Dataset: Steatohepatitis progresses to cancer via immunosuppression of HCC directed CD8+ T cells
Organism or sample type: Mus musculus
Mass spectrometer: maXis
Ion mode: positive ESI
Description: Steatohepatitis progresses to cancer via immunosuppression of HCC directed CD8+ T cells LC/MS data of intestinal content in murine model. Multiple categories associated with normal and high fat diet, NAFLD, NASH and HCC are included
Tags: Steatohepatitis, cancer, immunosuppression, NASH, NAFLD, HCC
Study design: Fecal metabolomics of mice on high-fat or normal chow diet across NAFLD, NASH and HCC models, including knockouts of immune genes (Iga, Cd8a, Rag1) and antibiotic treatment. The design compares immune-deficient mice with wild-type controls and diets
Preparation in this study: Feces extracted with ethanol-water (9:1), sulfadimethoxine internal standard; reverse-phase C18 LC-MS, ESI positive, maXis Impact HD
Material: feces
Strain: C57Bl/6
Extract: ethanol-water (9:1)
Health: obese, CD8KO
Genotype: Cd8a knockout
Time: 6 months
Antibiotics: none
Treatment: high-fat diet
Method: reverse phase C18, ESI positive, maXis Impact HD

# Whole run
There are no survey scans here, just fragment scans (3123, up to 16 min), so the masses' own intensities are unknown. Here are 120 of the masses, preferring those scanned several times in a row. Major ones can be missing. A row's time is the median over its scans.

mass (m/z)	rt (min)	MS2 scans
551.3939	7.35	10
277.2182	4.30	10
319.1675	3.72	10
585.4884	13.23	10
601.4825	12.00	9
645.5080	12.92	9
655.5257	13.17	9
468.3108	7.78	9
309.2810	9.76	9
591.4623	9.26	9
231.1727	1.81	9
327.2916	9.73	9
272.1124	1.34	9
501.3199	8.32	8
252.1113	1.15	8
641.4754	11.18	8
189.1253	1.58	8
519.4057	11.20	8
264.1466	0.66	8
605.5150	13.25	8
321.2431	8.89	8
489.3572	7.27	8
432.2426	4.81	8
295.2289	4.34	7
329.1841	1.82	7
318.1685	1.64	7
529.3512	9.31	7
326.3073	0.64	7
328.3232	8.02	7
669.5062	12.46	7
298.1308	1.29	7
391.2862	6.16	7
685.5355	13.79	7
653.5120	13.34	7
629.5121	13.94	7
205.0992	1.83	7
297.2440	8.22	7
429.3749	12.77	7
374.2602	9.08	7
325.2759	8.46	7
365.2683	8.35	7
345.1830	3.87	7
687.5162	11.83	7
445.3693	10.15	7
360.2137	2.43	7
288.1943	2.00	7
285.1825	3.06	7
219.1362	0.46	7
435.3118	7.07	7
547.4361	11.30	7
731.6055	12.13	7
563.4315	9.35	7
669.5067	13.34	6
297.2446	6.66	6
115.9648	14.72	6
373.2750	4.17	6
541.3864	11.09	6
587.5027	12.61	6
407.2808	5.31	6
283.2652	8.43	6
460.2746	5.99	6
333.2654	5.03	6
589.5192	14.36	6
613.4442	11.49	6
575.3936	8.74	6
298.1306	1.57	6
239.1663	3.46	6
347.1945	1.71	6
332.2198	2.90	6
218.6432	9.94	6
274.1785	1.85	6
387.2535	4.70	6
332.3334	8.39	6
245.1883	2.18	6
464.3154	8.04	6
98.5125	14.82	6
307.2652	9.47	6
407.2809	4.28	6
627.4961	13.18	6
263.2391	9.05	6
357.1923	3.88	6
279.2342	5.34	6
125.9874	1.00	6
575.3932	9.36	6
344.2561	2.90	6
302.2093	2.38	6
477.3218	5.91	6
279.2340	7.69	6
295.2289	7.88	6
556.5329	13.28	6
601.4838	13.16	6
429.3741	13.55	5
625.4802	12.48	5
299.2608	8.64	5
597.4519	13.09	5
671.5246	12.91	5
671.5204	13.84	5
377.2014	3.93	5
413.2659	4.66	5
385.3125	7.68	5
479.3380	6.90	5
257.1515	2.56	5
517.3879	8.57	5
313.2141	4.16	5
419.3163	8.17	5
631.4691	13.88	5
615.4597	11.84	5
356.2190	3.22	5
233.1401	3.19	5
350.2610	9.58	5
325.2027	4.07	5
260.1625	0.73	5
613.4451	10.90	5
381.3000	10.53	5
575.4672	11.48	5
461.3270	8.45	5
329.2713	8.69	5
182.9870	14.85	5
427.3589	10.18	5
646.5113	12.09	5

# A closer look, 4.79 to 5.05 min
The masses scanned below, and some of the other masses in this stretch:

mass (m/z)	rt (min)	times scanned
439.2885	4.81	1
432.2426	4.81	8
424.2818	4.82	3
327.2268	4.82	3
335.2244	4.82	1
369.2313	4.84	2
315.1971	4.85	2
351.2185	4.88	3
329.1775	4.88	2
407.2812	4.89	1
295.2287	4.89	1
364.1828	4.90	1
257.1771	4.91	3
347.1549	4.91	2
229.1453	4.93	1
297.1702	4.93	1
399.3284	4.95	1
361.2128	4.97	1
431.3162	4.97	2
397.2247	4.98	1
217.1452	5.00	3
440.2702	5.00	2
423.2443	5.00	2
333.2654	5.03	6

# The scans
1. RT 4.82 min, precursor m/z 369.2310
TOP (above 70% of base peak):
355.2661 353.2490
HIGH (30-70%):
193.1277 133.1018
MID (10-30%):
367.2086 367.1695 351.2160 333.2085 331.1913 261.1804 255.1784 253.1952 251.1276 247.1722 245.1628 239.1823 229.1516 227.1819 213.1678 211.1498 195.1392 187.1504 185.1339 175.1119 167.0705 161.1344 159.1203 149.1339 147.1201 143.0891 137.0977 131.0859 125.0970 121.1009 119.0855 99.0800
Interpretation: Ion formula probably C20H33O6+. Another ion of the same compound would help confirm this.

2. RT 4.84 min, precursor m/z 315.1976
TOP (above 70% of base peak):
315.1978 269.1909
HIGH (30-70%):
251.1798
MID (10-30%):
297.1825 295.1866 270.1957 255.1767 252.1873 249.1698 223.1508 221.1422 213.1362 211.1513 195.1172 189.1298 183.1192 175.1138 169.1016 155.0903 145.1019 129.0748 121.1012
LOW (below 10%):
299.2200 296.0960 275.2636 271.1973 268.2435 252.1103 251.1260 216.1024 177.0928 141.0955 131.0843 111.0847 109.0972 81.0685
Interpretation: Ion formula C20H27O3+; adduct and structure open.
Peak assignments: m/z 121.1012 C9H13+; m/z 145.1019 C11H13+; m/z 169.1016 C13H13+; m/z 175.1138 C12H15O+; m/z 177.0928 C11H13O2+; m/z 183.1192 C14H15+; m/z 189.1298 C13H17O+; m/z 195.1172 C15H15+; m/z 211.1513 C16H19+; m/z 223.1508 C17H19+ (loss of C3H8O3); m/z 251.1798 C19H23+ (loss of CH2O2 + H2O); m/z 255.1767 C18H23O+ (loss of C2H4O2); m/z 269.1909 C19H25O+ (loss of CH2O2); m/z 315.1978 C20H27O3+ precursor

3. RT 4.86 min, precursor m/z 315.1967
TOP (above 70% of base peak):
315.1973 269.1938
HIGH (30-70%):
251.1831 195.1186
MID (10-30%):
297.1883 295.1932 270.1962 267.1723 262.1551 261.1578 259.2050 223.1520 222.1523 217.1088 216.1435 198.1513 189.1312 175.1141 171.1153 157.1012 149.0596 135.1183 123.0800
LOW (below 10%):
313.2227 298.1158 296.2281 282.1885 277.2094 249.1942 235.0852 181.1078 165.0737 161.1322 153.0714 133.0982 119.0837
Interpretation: C20H27O3+; most likely C20H26O3 as [M+H]+. No structure assigned.
Peak assignments: m/z 123.0800 C8H11O+; m/z 135.1183 C10H15+; m/z 149.0596 C9H9O2+; m/z 153.0714 C12H9+; m/z 157.1012 C12H13+; m/z 161.1322 C12H17+; m/z 175.1141 C12H15O+; m/z 195.1186 C15H15+; m/z 251.1831 C19H23+ (loss of CH2O2 + H2O); m/z 259.2050 C18H27O+ (loss of C2O2); m/z 269.1938 C19H25O+ (loss of CH2O2); m/z 297.1883 C20H25O2+ (loss of H2O); m/z 315.1973 C20H27O3+ precursor
Structure candidates for C20H28O4 [M+H-H2O]+, most likely first: 0.18 CC(C)(O)c1ccc2c(c1)C(O)CC1C(C)(C(=O)O)CCCC21C; 0.82 something else

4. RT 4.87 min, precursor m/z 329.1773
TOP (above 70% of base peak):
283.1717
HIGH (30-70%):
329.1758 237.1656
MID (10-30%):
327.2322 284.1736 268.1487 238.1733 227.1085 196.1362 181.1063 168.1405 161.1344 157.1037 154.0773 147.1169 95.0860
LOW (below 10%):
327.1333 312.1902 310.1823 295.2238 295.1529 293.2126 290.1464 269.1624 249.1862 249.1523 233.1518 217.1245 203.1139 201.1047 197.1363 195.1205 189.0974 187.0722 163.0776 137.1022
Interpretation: Ion formula probably C20H25O4+.
Peak assignments: m/z 95.0860 C7H11+; m/z 147.1169 C11H15+; m/z 161.1344 C12H17+; m/z 163.0776 C10H11O2+; m/z 217.1245 C14H17O2+; m/z 227.1085 C15H15O2+; m/z 237.1656 C18H21+ (loss of C2H4O4); m/z 249.1523 C15H21O3+ (loss of C5H4O); m/z 283.1717 C19H23O2+ (loss of CH2O2); m/z 329.1758 C20H25O4+ precursor

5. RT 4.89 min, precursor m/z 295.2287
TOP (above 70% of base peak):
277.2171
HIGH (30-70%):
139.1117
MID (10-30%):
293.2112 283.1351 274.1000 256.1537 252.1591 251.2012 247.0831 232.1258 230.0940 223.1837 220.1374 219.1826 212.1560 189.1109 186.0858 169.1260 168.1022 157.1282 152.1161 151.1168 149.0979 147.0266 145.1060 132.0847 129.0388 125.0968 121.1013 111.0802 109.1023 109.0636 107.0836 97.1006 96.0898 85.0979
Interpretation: Ion formula C18H31O3+; adduct and structure open.

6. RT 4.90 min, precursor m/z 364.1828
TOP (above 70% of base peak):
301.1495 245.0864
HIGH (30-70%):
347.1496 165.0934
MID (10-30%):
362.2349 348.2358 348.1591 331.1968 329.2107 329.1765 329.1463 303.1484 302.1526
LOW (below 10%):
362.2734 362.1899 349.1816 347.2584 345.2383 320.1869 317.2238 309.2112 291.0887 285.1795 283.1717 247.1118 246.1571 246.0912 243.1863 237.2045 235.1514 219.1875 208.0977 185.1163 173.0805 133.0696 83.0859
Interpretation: Losses from the precursor: H2O + NH3 to 329.1463. Fragments with one fitting formula: 83.0859 C6H11+.

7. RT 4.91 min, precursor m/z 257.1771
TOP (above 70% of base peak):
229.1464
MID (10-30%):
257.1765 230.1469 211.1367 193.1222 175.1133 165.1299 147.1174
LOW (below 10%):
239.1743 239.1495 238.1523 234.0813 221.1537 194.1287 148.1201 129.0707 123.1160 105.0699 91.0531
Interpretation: C14H25O4+; most likely C14H24O4 as [M+H]+. No structure assigned.
Peak assignments: m/z 123.1160 C9H15+; m/z 129.0707 C10H9+; m/z 147.1174 C11H15+; m/z 165.1299 C11H17O+ (loss of C3H8O3); m/z 175.1133 C12H15O+; m/z 193.1222 C12H17O2+; m/z 229.1464 C12H21O4+ (loss of C2H4); m/z 257.1765 C14H25O4+ precursor
Structure candidates for C14H24O4 [M+H]+, most likely first: 0.19 CCOC(=O)CCCCCCCC1CCC(=O)O1 (in silico); 0.81 something else

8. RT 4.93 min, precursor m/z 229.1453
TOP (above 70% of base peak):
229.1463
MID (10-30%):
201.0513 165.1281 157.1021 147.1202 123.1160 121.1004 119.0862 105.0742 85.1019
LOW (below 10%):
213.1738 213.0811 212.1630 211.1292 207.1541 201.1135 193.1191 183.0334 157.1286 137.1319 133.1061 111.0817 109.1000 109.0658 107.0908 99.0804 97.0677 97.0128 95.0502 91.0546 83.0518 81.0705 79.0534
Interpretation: Ion formula probably C12H21O4+.

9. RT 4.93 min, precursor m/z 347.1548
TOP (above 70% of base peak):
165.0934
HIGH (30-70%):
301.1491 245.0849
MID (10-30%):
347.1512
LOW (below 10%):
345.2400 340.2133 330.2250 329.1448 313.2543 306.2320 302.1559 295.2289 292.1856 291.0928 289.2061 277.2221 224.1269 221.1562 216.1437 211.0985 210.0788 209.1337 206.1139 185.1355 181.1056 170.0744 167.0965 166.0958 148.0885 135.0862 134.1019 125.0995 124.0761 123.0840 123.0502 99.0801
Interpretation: C16H27O6S+; most likely C16H26O6S as [M+H]+. No structure assigned.
Peak assignments: m/z 99.0801 C6H11O+; m/z 165.0934 C10H13O2+; m/z 181.1056 C11H17S+; m/z 185.1355 C11H21S+; m/z 211.0985 C11H15O4+; m/z 245.0849 C11H17O4S+; m/z 291.0928 C12H19O6S+ (loss of C4H8); m/z 301.1491 C15H25O4S+ (loss of CH2O2); m/z 329.1448 C16H25O5S+ (loss of H2O); m/z 347.1512 C16H27O6S+ precursor

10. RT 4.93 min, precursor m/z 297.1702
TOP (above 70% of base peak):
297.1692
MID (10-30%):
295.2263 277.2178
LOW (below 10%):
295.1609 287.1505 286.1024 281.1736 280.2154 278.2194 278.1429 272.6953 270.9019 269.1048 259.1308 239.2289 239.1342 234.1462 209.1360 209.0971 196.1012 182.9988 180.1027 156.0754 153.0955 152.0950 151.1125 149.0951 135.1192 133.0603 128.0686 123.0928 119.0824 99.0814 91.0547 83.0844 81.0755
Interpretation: Ion formula C14H26NaO5+; adduct and structure open. Another ion of the same compound would help confirm this.

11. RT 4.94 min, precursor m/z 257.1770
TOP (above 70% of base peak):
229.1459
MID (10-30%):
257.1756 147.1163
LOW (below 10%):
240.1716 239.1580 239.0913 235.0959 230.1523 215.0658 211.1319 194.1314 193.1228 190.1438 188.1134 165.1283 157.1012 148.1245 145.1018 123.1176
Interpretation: C14H25O4+; most likely C14H24O4 as [M+H]+. No structure assigned. This scan alone may not settle the call.
Peak assignments: m/z 145.1018 C11H13+; m/z 147.1163 C11H15+; m/z 157.1012 C12H13+; m/z 165.1283 C11H17O+ (loss of C3H8O3); m/z 193.1228 C12H17O2+; m/z 229.1459 C12H21O4+ (loss of C2H4); m/z 257.1756 C14H25O4+ precursor
Structure candidates for C14H24O4 [M+H]+, most likely first: 0.15 CCOC(=O)CCCCCCCC1CCC(=O)O1 (in silico); 0.85 something else

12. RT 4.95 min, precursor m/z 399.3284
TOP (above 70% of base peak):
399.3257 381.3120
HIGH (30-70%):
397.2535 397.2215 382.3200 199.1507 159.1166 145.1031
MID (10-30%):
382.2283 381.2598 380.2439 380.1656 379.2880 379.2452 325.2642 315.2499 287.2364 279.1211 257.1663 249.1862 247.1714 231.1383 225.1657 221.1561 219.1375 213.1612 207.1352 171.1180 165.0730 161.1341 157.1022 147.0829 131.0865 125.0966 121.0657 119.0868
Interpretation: Ion formula C27H43O2+; adduct and structure open. This scan alone may not settle the call.

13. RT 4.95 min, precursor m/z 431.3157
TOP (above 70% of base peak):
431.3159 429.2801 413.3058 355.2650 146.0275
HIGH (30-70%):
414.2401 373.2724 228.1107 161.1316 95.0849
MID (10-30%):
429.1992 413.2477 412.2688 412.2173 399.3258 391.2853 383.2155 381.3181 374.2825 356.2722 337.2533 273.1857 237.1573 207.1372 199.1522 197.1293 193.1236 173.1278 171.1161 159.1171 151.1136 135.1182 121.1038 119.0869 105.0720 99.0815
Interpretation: Ion formula probably C27H43O4+.
Peak assignments: m/z 95.0849 C7H11+; m/z 99.0815 C6H11O+; m/z 105.0720 C8H9+; m/z 119.0869 C9H11+; m/z 135.1182 C10H15+; m/z 151.1136 C10H15O+; m/z 159.1171 C12H15+; m/z 171.1161 C13H15+; m/z 193.1236 C12H17O2+; m/z 207.1372 C13H19O2+; m/z 273.1857 C18H25O2+; m/z 337.2533 C24H33O+; m/z 355.2650 C24H35O2+ (loss of C3H8O2); m/z 373.2724 C24H37O3+ (loss of C3H6O); m/z 391.2853 C24H39O4+ (loss of C3H4); m/z 413.3058 C27H41O3+ (loss of H2O); m/z 431.3159 C27H43O4+ precursor

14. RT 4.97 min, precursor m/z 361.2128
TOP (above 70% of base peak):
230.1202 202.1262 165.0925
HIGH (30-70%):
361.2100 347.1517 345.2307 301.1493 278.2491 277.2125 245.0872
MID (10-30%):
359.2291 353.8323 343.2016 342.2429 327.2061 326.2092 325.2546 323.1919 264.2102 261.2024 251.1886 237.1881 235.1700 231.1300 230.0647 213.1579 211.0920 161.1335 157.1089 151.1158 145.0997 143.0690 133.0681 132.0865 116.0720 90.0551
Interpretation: Ion formula probably C20H29N2O4+. Some main peaks are unassigned, so the spectrum may be mixed.

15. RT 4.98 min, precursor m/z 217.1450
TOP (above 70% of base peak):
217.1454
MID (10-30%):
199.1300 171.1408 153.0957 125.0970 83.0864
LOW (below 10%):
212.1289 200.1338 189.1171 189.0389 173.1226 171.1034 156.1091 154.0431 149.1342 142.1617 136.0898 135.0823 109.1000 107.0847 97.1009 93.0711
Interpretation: Ion formula C11H21O4+; adduct and structure open. This scan alone may not settle the call.

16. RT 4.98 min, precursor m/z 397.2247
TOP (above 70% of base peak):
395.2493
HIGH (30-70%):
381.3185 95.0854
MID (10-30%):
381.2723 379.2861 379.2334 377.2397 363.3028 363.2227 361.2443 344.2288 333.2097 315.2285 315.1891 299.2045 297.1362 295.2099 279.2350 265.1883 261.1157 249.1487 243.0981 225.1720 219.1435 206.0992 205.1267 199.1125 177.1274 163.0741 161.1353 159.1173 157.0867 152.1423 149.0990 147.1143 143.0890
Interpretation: Losses from the precursor: CH2O2 + H2O to 333.2097.

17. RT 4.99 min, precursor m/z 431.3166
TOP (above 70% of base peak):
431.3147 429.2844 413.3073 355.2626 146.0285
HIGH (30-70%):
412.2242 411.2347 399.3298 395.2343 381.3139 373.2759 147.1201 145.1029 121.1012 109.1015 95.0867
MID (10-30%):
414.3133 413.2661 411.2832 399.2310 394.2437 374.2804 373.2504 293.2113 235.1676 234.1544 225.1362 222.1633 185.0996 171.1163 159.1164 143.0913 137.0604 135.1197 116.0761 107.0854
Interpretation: Ion formula probably C27H43O4+.

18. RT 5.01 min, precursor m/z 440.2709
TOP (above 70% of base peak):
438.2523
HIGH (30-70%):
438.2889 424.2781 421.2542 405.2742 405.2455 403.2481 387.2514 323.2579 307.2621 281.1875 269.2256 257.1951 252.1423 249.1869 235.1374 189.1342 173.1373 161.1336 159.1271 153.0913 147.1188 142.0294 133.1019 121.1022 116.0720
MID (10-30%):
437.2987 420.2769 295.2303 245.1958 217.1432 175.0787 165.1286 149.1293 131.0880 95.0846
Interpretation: Fragments with one fitting formula: 161.1336 C12H17+, 133.1019 C10H13+, 121.1022 C9H13+, 116.0720 C5H10NO2+.

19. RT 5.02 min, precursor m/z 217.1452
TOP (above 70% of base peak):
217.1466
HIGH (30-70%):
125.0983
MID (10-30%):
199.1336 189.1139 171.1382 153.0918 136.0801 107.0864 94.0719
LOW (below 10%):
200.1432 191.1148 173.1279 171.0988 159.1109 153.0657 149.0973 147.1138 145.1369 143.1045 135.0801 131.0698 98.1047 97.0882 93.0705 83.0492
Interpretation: Ion formula C11H21O4+; adduct and structure open.
Peak assignments: m/z 83.0492 C5H7O+; m/z 93.0705 C7H9+; m/z 107.0864 C8H11+; m/z 125.0983 C8H13O+ (loss of C3H8O3); m/z 131.0698 C6H11O3+ (loss of C5H10O); m/z 135.0801 C9H11O+; m/z 149.0973 C10H13O+; m/z 153.0918 C9H13O2+; m/z 171.1382 C10H19O2+ (loss of CH2O2); m/z 189.1139 C9H17O4+ (loss of C2H4); m/z 199.1336 C11H19O3+ (loss of H2O); m/z 217.1466 C11H21O4+ precursor

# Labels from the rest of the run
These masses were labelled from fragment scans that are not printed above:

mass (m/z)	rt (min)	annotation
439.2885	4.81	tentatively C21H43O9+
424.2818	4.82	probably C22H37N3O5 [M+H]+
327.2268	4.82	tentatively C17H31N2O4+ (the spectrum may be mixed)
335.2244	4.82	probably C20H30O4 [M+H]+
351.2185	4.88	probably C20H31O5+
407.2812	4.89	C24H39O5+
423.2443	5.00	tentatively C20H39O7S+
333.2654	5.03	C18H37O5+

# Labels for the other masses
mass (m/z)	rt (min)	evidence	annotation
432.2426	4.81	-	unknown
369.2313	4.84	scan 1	tentatively C20H33O6+
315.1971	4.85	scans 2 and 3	probably C20H26O3 [M+H]+
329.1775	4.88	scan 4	tentatively C20H25O4+
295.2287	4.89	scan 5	probably C18H31O3+
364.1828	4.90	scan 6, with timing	probably [M+NH4]+ of the molecule that gives 347.1549 (C16H26O6S)
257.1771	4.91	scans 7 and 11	probably C14H24O4 [M+H]+
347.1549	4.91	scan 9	probably C16H26O6S [M+H]+
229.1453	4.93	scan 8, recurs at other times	tentatively C12H21O4+ (perhaps background, or a peak's tail)
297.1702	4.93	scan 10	probably C14H26NaO5+
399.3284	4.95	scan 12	probably C27H43O2+
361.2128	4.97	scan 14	tentatively C20H29N2O4+ (the spectrum may be mixed)
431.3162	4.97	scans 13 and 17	tentatively C27H43O4+
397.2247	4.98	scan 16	unknown
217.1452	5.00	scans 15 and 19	probably C11H21O4+
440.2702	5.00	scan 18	unknown

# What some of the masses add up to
- At 4.91 min, 2 masses probably come from one molecule, C16H26O6S: 347.1549 [M+H]+ and 364.1828 [M+NH4]+.